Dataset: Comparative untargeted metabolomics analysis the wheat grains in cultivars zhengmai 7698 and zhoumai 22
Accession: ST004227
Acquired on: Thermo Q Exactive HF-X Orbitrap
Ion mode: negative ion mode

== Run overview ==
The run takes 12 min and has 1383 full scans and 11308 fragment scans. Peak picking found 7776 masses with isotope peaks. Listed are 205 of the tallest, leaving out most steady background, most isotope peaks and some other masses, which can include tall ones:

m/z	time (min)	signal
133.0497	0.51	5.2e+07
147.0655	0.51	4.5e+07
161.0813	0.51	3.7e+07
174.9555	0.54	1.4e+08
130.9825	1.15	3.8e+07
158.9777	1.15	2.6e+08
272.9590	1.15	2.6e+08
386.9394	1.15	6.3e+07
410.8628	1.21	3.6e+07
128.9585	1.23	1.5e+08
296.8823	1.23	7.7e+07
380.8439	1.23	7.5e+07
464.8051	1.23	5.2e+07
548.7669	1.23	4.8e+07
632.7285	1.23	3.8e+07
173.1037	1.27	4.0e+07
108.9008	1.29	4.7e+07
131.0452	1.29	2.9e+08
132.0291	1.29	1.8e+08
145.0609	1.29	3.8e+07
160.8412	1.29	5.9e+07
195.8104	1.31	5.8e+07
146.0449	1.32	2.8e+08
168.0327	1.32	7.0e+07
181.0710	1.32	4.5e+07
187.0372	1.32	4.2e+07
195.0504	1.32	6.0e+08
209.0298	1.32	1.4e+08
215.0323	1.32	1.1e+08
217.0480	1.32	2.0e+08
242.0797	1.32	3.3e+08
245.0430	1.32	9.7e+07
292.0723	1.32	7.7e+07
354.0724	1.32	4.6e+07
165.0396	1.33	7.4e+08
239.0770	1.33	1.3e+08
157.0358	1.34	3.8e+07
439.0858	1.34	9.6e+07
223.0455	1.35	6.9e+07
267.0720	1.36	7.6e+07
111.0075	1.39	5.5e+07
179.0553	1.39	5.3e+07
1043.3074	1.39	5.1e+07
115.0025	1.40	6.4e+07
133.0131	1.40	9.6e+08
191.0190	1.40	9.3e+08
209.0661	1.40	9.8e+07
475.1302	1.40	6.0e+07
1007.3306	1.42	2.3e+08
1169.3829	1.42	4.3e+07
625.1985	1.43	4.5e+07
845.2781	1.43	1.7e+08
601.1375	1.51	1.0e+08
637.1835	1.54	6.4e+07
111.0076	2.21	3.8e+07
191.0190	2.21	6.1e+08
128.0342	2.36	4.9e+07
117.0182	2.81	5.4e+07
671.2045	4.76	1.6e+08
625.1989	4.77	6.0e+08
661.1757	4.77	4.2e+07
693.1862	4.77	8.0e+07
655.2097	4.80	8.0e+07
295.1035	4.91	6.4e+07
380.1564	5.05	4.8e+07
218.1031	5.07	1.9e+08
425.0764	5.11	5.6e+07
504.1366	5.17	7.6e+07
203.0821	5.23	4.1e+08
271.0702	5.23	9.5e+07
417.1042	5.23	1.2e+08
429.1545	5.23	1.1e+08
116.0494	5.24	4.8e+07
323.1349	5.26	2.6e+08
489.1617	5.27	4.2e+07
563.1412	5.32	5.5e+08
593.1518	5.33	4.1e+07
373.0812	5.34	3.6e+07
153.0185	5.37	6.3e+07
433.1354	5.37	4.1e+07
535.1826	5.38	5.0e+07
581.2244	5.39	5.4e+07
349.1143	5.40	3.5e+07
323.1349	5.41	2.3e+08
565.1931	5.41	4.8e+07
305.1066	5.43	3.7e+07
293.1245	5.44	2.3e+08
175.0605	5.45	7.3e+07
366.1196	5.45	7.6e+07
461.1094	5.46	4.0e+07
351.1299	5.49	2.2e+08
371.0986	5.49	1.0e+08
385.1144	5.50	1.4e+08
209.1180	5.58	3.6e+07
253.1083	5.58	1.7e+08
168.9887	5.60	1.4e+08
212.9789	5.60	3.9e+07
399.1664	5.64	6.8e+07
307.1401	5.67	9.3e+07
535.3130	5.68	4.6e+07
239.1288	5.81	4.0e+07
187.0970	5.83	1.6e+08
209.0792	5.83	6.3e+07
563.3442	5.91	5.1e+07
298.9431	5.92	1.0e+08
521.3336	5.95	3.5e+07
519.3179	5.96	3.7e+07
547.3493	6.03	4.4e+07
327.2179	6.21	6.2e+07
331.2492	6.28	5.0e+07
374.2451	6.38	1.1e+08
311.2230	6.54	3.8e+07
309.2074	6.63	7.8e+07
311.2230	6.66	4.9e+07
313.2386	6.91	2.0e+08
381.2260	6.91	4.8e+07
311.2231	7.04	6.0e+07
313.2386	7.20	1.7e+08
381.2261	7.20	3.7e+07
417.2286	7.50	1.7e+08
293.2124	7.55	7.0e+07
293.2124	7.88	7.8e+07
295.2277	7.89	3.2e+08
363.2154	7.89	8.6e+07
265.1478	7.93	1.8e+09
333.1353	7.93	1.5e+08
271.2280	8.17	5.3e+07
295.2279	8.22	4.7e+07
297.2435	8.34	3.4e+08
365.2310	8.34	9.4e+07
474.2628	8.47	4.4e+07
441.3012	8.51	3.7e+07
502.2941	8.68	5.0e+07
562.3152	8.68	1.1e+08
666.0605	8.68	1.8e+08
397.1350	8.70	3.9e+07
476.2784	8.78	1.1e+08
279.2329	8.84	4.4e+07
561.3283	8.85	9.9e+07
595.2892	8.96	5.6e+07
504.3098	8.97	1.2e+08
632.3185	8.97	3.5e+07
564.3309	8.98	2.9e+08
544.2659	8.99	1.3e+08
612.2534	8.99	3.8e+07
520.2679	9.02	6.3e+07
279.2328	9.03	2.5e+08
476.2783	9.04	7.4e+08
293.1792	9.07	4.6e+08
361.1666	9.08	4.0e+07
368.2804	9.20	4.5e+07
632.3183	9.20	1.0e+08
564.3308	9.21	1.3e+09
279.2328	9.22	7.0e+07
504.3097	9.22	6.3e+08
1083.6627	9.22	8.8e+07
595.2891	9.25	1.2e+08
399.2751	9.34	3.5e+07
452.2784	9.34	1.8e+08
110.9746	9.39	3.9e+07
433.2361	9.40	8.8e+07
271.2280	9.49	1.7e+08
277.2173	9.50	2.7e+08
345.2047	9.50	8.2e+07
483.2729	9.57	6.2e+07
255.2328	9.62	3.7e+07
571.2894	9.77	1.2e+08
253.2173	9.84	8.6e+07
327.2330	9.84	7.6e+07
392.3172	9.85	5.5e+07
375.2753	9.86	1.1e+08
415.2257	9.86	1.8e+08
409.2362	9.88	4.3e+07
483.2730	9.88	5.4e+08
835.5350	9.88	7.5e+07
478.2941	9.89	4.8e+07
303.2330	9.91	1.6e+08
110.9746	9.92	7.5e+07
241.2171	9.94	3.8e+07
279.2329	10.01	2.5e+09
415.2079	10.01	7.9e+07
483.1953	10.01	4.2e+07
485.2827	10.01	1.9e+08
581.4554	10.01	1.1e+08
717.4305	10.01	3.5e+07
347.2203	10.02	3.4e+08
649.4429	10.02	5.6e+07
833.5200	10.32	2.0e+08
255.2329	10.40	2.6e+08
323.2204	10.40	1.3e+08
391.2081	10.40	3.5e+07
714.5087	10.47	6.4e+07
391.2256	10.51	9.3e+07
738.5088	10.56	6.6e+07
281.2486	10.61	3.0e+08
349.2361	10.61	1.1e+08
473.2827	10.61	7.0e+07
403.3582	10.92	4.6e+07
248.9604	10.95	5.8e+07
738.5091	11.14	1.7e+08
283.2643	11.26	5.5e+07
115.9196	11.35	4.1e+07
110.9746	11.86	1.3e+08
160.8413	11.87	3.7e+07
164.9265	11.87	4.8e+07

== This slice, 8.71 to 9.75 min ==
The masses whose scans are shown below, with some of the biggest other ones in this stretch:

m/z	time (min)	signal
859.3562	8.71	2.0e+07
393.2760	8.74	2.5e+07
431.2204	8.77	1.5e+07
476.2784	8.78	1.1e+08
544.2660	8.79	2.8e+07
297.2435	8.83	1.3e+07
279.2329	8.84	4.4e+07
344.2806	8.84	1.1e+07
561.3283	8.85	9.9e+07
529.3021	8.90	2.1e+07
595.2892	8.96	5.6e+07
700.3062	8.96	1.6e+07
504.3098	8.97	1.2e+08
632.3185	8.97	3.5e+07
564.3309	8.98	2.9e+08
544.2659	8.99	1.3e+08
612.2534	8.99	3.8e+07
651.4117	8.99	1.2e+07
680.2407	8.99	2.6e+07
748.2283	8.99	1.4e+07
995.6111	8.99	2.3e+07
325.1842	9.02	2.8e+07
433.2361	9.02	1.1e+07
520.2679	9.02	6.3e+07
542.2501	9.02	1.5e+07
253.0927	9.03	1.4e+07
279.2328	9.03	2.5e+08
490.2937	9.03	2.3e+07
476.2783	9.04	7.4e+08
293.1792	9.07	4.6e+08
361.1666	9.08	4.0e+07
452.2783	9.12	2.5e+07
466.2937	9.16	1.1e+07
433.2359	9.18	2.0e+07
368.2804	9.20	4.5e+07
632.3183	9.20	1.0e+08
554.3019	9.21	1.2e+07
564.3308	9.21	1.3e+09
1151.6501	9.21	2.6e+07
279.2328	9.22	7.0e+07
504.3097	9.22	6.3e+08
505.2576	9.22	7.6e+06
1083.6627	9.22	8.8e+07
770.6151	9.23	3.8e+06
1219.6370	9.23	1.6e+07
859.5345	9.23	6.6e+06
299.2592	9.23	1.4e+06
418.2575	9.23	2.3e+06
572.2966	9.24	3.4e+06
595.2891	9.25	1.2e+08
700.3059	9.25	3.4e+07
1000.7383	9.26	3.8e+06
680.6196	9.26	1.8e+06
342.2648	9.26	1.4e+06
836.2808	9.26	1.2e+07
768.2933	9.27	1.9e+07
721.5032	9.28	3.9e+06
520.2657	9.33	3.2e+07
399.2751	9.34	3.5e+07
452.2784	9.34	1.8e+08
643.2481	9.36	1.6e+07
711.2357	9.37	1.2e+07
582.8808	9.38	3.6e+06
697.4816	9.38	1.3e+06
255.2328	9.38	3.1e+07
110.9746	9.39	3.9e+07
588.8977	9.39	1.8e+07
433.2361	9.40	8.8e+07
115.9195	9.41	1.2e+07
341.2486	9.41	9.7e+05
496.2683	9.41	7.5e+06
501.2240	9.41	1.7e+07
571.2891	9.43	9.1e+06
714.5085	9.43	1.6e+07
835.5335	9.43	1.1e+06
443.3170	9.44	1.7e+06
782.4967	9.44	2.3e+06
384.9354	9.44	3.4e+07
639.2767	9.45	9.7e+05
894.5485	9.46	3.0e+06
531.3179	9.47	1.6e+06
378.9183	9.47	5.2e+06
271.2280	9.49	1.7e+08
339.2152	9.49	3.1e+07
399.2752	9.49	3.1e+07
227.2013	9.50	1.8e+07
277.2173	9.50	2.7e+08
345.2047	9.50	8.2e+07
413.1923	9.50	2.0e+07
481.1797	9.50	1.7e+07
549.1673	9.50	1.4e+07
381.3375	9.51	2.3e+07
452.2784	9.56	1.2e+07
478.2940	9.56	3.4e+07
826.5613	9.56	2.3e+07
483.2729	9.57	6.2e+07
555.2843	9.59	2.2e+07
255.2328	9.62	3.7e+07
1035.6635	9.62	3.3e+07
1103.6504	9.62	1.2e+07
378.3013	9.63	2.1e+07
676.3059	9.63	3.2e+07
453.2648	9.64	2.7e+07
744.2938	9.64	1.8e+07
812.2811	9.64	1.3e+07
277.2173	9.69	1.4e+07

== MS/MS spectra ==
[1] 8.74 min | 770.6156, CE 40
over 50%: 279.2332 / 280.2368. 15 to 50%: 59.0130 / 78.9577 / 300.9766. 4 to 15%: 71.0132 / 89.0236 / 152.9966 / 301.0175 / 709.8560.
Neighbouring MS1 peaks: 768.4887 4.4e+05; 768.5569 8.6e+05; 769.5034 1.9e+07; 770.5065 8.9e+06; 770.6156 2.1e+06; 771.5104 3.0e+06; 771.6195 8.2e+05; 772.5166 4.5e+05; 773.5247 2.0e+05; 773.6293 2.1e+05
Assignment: Tentative composition C44H84NO9-. Much of the strong signal is not assigned to this ion. The spectrum may be mixed.

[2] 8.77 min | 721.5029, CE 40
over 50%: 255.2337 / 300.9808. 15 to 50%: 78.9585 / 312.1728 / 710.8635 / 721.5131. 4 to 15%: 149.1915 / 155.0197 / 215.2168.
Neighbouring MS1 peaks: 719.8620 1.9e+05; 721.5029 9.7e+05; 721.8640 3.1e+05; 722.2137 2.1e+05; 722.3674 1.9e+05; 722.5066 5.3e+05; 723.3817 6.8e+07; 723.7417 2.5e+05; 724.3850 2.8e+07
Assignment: Tentative composition C38H74O10P-.

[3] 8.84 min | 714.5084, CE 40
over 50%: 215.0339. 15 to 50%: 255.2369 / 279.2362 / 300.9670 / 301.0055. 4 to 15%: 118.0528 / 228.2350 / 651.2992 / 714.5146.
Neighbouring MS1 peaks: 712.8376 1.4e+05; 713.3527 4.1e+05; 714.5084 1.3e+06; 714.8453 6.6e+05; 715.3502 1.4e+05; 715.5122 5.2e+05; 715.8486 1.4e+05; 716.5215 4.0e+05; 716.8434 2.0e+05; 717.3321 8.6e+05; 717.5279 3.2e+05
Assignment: Probably PE 34:2, C39H74NO8P, as [M-H]-.

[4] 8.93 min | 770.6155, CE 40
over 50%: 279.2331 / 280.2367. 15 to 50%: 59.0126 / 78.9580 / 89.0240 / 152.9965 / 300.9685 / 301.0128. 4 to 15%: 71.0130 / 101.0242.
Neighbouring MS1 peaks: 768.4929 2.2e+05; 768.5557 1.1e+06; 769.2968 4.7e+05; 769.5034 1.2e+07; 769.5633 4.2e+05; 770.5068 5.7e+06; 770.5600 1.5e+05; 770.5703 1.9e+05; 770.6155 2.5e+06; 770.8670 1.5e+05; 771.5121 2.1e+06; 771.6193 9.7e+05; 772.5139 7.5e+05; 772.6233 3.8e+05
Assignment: Tentative composition C44H84NO9-. This scan alone may not settle the call. The spectrum may be mixed.

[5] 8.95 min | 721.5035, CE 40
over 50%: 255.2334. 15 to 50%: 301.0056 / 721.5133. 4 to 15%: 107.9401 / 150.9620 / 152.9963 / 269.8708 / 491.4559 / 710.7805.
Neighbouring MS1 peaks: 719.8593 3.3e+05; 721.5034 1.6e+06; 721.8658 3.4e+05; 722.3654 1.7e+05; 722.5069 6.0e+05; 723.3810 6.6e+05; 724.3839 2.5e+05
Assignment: Tentative composition C38H74O10P-. This scan alone may not settle the call.

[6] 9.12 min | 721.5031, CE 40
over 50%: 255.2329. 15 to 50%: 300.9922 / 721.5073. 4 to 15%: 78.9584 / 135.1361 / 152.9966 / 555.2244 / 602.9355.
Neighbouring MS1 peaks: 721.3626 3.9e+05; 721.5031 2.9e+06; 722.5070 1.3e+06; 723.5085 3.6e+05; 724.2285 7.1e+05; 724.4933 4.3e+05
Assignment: The ion is C38H74O10P-. This scan alone may not settle the call.

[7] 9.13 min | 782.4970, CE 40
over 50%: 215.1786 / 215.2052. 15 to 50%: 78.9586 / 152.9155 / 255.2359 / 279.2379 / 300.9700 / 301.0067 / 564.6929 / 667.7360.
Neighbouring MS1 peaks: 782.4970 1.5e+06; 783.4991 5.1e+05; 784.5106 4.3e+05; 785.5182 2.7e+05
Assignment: This mass peaks at the same time as that of scan 3, and together they fit one molecule, C39H74NO8P, as [M-H]- there and [M-H+HCOONa]- here. From this scan alone: Tentative composition C42H73NO10P-. Much of the strong signal is not assigned to this ion.

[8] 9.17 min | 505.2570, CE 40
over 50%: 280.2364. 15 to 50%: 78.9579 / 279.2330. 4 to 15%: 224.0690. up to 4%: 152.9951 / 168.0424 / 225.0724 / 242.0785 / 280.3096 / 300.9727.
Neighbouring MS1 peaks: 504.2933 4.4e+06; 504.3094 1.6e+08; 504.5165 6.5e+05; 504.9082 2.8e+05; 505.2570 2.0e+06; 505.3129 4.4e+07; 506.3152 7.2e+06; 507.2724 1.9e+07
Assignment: Tentative composition C24H42O9P-. The spectrum may be mixed.

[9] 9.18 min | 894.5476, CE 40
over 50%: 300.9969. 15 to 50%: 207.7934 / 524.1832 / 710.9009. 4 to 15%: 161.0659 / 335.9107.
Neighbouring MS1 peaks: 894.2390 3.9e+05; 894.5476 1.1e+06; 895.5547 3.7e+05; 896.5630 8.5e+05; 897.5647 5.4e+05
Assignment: Tentative composition C46H82NNaO12P-. This ion alone may not settle the call. (p = 0.65).
Fragment ions:
  524.1832 C19H36NNaO12P-

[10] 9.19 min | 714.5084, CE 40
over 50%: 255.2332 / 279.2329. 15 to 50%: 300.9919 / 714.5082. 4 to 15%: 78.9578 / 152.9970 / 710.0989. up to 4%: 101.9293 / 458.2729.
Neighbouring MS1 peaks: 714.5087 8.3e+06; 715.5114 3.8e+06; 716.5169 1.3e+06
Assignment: The ion is C39H73NO8P-.

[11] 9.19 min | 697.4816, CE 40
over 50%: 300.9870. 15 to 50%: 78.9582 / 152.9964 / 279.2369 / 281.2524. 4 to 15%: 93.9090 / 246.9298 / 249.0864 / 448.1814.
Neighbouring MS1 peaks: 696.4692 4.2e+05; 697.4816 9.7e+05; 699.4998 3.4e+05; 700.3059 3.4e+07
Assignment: Tentative composition C39H70O8P-. Much of the strong signal is not assigned to this ion.

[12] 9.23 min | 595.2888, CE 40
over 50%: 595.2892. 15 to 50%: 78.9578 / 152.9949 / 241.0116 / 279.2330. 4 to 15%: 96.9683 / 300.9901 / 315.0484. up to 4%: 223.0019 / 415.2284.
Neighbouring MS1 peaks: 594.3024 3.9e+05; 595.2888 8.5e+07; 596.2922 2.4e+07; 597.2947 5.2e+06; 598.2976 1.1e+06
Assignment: Level 3: LPI 18:2 | C27H49O12P | [M-H]-.
Fragment ions:
  78.9578 O3P-
  96.9683 H2O4P-
  152.9949 C3H6O5P-
  315.0484 C16H11O7-
  595.2892 C27H48O12P- precursor

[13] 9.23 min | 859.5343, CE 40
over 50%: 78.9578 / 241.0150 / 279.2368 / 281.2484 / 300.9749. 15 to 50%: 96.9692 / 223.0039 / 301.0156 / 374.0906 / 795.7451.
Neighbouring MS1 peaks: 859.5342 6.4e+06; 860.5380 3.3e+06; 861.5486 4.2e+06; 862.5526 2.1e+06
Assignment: Likely formula C45H81O13P ([M-H]-, ion C45H80O13P-).

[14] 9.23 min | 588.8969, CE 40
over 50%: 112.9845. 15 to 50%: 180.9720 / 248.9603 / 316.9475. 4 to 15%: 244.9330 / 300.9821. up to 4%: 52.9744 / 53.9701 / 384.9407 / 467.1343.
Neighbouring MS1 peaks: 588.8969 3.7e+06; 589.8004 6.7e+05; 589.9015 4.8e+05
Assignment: Likely inorganic or metal-containing ion. (p = 0.80)

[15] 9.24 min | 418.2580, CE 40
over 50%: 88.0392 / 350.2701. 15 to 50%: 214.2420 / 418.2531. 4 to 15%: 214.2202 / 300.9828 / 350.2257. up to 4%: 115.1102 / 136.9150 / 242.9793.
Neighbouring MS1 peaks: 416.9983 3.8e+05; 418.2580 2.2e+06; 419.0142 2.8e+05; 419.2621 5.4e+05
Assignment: Tentative composition C22H37NNaO5-. This ion alone may not settle the call.

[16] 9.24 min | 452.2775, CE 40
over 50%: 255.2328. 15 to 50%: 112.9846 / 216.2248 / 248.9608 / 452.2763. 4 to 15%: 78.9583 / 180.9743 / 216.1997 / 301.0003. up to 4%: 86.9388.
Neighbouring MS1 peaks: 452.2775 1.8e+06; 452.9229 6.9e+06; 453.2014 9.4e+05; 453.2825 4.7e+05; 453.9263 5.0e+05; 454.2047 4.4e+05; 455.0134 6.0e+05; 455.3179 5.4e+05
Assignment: The ion is C21H43NO7P-. This scan alone may not settle the call. The spectrum may be mixed.

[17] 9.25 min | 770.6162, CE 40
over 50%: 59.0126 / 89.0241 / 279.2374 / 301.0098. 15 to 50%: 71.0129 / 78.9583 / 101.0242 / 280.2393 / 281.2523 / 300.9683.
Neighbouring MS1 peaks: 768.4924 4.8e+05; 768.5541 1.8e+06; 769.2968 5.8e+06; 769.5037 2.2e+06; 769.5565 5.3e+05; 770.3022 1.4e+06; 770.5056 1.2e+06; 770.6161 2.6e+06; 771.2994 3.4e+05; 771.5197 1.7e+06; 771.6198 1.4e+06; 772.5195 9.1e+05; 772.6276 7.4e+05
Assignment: Likely formula C44H85NO9 ([M-H]-, ion C44H84NO9-). Much of the strong signal is not assigned to this ion. The spectrum may be mixed.

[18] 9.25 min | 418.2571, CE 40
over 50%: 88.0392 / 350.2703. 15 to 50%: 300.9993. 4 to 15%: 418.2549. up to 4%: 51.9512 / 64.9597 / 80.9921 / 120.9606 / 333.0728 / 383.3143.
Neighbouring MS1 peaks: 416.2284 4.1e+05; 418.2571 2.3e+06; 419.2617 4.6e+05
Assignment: Tentative composition C22H37NNaO5-. This ion alone may not settle the call. (p = 0.60).
Fragment ions:
  88.0392 C3H6NO2-
  418.2549 C22H37NNaO5- precursor

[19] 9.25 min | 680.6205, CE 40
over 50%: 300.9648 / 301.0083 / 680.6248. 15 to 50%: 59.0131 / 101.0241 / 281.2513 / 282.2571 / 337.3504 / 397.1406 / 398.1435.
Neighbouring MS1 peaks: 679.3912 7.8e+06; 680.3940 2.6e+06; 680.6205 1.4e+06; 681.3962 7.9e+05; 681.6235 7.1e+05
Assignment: Not annotated. The spectrum may be mixed.

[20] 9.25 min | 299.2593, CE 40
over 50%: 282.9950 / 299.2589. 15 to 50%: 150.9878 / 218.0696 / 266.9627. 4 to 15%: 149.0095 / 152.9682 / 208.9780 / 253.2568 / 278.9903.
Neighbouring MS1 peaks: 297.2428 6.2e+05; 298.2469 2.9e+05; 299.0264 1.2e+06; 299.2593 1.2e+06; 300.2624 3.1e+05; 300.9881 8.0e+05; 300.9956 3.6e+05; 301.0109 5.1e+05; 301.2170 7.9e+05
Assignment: Tentative composition C18H35O3-. This ion alone may not settle the call. The spectrum may be mixed.

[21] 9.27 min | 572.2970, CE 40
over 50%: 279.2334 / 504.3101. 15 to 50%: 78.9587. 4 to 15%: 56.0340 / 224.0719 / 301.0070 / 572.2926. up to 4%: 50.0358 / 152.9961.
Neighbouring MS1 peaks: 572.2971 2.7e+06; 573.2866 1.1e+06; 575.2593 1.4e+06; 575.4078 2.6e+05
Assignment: Tentative composition C26H48NNaO9P-. This ion alone may not settle the call.

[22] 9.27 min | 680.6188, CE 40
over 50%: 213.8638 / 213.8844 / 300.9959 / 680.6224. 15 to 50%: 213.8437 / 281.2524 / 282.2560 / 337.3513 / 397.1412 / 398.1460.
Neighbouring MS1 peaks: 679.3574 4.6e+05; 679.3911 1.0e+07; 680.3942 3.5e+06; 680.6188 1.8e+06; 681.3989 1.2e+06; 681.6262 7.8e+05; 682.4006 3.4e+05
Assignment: Not annotated. The spectrum may be mixed.

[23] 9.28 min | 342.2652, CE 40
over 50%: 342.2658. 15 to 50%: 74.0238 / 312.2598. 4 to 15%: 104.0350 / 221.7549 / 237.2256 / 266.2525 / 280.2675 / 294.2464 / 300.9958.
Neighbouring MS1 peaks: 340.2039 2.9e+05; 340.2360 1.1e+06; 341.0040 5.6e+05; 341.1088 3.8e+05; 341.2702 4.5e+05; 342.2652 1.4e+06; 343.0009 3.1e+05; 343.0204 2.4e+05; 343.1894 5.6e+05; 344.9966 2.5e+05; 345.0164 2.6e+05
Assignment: Unknown.

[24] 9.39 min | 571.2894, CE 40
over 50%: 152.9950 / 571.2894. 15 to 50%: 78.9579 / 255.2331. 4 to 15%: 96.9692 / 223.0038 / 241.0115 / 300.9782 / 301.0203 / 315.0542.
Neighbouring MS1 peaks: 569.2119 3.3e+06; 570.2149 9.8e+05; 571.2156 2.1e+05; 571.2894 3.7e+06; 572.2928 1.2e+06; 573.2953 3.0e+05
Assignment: Fragments are those of a lysophosphatidylinositol. Mass fits LPI 16:0, C25H49O12P, as [M-H]-.
Fragment ions:
  78.9579 O3P-
  96.9692 H2O4P-
  152.9950 C3H6O5P-
  571.2894 C25H48O12P- precursor

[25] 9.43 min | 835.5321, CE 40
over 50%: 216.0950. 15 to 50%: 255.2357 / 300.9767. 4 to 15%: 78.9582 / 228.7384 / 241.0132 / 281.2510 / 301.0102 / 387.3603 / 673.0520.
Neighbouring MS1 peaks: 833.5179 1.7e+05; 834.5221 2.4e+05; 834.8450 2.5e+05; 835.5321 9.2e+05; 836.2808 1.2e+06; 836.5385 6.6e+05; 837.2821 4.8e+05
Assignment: Tentative composition C43H80O13P-. This scan alone may not settle the call. The spectrum may be mixed.

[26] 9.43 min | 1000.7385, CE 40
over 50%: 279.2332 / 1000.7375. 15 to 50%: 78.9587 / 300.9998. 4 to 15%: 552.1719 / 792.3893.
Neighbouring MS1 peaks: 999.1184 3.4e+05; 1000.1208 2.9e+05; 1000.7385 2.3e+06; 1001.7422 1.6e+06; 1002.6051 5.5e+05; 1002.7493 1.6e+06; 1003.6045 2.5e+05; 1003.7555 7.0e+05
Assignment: Likely formula C59H104NO9P ([M-H]-, ion C59H103NO9P-).

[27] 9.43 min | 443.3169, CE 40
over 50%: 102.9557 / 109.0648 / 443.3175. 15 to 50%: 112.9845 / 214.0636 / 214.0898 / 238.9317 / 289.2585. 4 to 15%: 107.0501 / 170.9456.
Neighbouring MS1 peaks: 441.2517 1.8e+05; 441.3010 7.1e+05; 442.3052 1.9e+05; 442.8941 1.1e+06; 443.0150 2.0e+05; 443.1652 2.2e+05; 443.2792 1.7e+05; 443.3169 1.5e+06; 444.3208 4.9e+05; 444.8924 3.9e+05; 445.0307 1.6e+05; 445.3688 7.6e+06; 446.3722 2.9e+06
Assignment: No annotation. The spectrum may be mixed.

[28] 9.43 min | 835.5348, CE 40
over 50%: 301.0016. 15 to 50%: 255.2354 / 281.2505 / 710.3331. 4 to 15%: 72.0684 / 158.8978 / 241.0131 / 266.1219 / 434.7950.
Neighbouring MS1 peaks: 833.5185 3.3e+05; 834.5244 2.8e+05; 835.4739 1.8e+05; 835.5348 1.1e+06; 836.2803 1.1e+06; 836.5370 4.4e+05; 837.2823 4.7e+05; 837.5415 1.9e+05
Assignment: Tentative composition C43H80O13P-. The spectrum may be mixed.

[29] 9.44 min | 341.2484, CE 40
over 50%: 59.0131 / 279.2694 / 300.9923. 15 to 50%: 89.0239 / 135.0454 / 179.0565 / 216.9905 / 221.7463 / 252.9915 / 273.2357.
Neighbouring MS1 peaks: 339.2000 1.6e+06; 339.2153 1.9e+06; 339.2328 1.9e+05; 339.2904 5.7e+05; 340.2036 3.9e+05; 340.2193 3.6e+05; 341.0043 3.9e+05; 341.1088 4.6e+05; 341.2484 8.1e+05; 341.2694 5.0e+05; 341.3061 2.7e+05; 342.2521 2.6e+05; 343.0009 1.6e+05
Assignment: Unassigned. The spectrum may be mixed.

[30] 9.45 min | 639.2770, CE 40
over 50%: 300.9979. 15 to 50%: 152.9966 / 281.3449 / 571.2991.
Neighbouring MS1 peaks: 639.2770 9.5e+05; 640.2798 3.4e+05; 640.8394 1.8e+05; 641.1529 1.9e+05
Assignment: Comes out with scan 24, and the two masses fit one molecule, C25H49O12P, as [M-H]- there and [M-H+HCOONa]- here. So this ion is probably C26H49NaO14P-.

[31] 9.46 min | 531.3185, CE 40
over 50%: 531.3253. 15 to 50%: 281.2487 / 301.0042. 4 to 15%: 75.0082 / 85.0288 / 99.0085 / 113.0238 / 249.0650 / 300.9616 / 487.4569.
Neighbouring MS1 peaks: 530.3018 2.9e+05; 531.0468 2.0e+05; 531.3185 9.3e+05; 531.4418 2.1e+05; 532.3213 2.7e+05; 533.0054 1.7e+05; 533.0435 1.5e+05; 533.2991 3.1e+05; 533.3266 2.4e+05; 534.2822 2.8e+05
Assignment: Not annotated.

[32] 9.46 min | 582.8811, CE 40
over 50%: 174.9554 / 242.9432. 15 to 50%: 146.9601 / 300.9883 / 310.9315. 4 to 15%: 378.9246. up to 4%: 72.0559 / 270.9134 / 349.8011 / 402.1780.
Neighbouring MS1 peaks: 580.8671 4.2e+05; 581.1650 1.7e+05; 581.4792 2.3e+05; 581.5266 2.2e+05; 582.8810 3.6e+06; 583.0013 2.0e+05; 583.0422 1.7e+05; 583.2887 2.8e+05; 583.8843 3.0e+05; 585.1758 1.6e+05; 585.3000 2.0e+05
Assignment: Likely inorganic or metal-containing ion. (p = 0.80)

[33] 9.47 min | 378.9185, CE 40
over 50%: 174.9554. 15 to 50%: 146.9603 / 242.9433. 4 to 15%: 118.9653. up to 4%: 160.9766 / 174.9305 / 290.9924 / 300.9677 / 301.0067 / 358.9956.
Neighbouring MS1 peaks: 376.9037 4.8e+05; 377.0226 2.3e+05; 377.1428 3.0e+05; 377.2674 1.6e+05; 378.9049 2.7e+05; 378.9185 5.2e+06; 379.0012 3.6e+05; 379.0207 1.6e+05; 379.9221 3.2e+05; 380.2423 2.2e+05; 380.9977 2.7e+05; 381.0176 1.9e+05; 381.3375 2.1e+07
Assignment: Likely inorganic or metal-containing ion. (p = 0.80)

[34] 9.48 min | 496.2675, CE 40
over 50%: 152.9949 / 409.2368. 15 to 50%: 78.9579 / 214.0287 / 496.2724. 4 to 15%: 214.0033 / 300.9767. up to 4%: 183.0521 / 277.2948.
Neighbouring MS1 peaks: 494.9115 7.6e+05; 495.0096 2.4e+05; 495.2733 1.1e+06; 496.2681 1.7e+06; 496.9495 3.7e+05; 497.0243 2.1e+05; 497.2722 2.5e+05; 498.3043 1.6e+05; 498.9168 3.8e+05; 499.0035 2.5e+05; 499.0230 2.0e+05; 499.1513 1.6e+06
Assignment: Probably LPS 16:0, C22H44NO9P, as [M-H]-. (p = 0.84).
Fragment ions:
  78.9579 O3P-
  152.9949 C3H6O5P-
  214.0033 C8H7O5P-•

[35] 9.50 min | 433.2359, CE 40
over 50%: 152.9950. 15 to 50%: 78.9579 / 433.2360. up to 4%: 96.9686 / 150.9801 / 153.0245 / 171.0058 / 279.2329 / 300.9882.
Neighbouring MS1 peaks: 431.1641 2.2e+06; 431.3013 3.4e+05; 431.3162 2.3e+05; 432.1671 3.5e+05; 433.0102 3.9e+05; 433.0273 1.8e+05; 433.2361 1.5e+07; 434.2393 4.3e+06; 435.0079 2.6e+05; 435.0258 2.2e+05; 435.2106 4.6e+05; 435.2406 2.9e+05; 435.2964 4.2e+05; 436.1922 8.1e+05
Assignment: Likely formula C21H39O7P ([M-H]-, ion C21H38O7P-). (p = 1.00). Class: Glycerophospholipids.
Fragment ions:
  78.9579 O3P-
  152.9950 C3H6O5P-
  433.2360 C21H38O7P- precursor

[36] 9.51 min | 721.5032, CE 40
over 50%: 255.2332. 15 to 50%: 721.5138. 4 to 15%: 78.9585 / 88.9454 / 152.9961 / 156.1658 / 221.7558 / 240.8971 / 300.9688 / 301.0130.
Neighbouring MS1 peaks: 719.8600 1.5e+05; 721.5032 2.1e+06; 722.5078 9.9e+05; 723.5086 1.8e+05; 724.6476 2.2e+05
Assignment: The ion is C38H74O10P-. This scan alone may not settle the call.

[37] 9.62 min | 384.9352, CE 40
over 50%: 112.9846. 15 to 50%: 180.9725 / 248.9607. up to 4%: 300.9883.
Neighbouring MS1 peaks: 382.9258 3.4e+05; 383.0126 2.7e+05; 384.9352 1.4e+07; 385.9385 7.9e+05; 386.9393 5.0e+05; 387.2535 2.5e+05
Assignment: Probably not a sample metabolite as such: salt cluster ion, C6O6F9Na2-. (p = 0.96)

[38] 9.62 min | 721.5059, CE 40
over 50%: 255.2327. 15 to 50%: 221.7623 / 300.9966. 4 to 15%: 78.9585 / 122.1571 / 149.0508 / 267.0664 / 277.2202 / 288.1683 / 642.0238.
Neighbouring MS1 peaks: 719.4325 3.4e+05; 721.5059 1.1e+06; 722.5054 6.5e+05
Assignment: The ion is C38H74O10P-. This scan alone may not settle the call.

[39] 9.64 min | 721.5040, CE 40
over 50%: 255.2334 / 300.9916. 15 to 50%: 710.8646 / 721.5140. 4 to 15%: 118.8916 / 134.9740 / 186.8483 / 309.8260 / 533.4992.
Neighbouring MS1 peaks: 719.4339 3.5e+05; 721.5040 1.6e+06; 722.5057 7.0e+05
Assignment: The ion is C38H74O10P-. This scan alone may not settle the call.

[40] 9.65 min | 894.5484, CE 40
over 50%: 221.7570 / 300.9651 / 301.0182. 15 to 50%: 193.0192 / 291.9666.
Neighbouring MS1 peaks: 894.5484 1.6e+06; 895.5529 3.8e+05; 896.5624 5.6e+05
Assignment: Tentative composition C46H82NNaO12P-. This ion alone may not settle the call.

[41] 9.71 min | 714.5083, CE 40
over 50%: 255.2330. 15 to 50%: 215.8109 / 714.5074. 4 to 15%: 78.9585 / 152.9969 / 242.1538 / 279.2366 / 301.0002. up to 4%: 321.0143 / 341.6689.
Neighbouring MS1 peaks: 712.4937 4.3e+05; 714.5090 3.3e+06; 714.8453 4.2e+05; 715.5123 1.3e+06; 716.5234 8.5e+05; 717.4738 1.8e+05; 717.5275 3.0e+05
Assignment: The ion is C39H73NO8P-. This scan alone may not settle the call.

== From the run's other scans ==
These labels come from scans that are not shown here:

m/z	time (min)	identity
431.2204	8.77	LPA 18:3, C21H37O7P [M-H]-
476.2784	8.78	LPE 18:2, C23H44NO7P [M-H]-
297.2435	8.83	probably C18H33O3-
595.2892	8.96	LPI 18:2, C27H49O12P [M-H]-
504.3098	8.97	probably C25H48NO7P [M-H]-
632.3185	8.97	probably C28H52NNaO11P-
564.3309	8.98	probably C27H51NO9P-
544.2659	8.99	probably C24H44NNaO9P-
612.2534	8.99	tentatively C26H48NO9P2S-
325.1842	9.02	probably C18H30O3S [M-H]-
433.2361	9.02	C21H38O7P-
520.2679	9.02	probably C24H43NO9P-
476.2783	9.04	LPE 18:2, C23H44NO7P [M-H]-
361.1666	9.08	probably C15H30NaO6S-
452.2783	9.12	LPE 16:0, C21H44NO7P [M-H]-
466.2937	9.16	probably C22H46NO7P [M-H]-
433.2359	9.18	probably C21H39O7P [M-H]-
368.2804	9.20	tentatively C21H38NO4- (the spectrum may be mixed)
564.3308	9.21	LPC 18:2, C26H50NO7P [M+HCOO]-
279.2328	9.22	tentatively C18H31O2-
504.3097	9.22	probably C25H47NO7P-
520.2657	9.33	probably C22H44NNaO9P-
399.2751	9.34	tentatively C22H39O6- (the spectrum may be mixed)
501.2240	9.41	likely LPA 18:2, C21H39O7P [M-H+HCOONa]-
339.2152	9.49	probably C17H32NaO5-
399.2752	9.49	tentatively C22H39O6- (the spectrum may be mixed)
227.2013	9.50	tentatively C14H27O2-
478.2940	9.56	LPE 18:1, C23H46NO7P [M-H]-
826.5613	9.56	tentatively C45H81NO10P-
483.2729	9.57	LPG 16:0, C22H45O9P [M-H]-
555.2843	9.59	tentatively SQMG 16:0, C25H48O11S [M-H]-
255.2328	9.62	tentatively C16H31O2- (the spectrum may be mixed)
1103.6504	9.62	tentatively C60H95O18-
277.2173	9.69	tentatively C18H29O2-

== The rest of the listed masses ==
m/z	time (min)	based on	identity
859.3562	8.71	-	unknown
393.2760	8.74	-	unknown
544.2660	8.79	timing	probably [M-H+HCOONa]- of the molecule that gives 476.2784 (LPE 18:2)
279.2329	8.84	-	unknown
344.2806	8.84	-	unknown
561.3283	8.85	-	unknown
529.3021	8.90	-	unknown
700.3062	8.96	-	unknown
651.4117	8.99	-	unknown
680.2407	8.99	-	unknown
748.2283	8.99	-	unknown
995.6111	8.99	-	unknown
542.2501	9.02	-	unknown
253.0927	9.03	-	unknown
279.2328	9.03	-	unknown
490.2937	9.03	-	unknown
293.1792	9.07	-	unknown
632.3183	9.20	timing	probably [M+HCOO+HCOONa]- of the molecule that gives 564.3308 (LPC 18:2)
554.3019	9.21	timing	probably [M+Cl]- of the molecule that gives 564.3308 (LPC 18:2)
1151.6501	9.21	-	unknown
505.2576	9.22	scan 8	tentatively C24H42O9P- (the spectrum may be mixed)
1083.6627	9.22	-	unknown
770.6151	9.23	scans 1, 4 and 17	probably C44H85NO9 [M-H]- (the spectrum may be mixed)
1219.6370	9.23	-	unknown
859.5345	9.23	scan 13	probably C45H81O13P [M-H]-
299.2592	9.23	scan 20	tentatively C18H35O3- (the spectrum may be mixed)
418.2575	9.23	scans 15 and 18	tentatively C22H37NNaO5-
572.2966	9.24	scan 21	tentatively C26H48NNaO9P-
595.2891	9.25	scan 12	LPI 18:2, C27H49O12P [M-H]-
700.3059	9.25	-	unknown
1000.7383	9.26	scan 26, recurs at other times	probably C59H104NO9P [M-H]- (perhaps background, or a peak's tail)
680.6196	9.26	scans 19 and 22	unknown
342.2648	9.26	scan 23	unknown
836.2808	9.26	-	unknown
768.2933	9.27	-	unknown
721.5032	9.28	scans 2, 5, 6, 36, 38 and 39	tentatively C38H74O10P-
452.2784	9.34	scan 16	probably C21H43NO7P- (the spectrum may be mixed)
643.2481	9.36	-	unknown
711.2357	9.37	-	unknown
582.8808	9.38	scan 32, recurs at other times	probably an inorganic or metal-containing ion (perhaps background, or a peak's tail)
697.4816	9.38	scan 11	tentatively C39H70O8P- (the spectrum may be mixed)
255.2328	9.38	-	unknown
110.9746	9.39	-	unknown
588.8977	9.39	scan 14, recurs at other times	probably an inorganic or metal-containing ion (perhaps background, or a peak's tail)
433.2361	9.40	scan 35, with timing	probably [M-H]- of the molecule that gives 501.2240 (likely LPA 18:2)
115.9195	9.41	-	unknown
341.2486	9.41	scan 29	unknown
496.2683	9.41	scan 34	likely LPS 16:0, C22H44NO9P [M-H]-
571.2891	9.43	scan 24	LPI 16:0, C25H49O12P [M-H]-
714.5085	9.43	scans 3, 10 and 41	likely PE 34:2, C39H74NO8P [M-H]-
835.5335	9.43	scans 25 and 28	tentatively C43H80O13P- (the spectrum may be mixed)
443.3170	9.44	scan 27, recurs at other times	unknown (perhaps background, or a peak's tail)
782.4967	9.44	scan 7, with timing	tentatively C42H73NO10P- (the spectrum may be mixed), though it may just be [M-H+HCOONa]- of the molecule that gives 714.5085 (likely PE 34:2)
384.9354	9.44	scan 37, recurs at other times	probably a salt cluster ion (perhaps background, or a peak's tail)
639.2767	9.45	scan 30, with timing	probably [M-H+HCOONa]- of the molecule that gives 571.2891 (LPI 16:0)
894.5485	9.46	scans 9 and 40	tentatively C46H82NNaO12P-
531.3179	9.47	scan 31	unknown
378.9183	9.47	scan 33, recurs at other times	probably an inorganic or metal-containing ion (perhaps background, or a peak's tail)
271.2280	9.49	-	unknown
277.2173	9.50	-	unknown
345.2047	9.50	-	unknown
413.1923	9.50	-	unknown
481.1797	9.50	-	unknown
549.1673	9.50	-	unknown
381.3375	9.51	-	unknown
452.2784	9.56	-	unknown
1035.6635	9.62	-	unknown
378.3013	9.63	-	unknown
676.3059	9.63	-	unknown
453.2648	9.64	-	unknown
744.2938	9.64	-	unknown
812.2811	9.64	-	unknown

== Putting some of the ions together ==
- At 8.78 min, 2 masses probably come from one molecule, LPE 18:2 (C23H44NO7P): 476.2784 [M-H]- and 544.2660 [M-H+HCOONa]-.
- At 9.21 min, 3 masses probably come from one molecule, LPC 18:2 (C26H50NO7P): 564.3308 [M+HCOO]-, 554.3019 [M+Cl]- and 632.3183 [M+HCOO+HCOONa]-.
- At 9.41 min, 2 masses probably come from one molecule, likely LPA 18:2 (C21H39O7P): 501.2240 [M-H+HCOONa]- and 433.2361 [M-H]-.
- At 9.43 min, 2 masses probably come from one molecule, LPI 16:0 (C25H49O12P): 571.2891 [M-H]- and 639.2767 [M-H+HCOONa]-.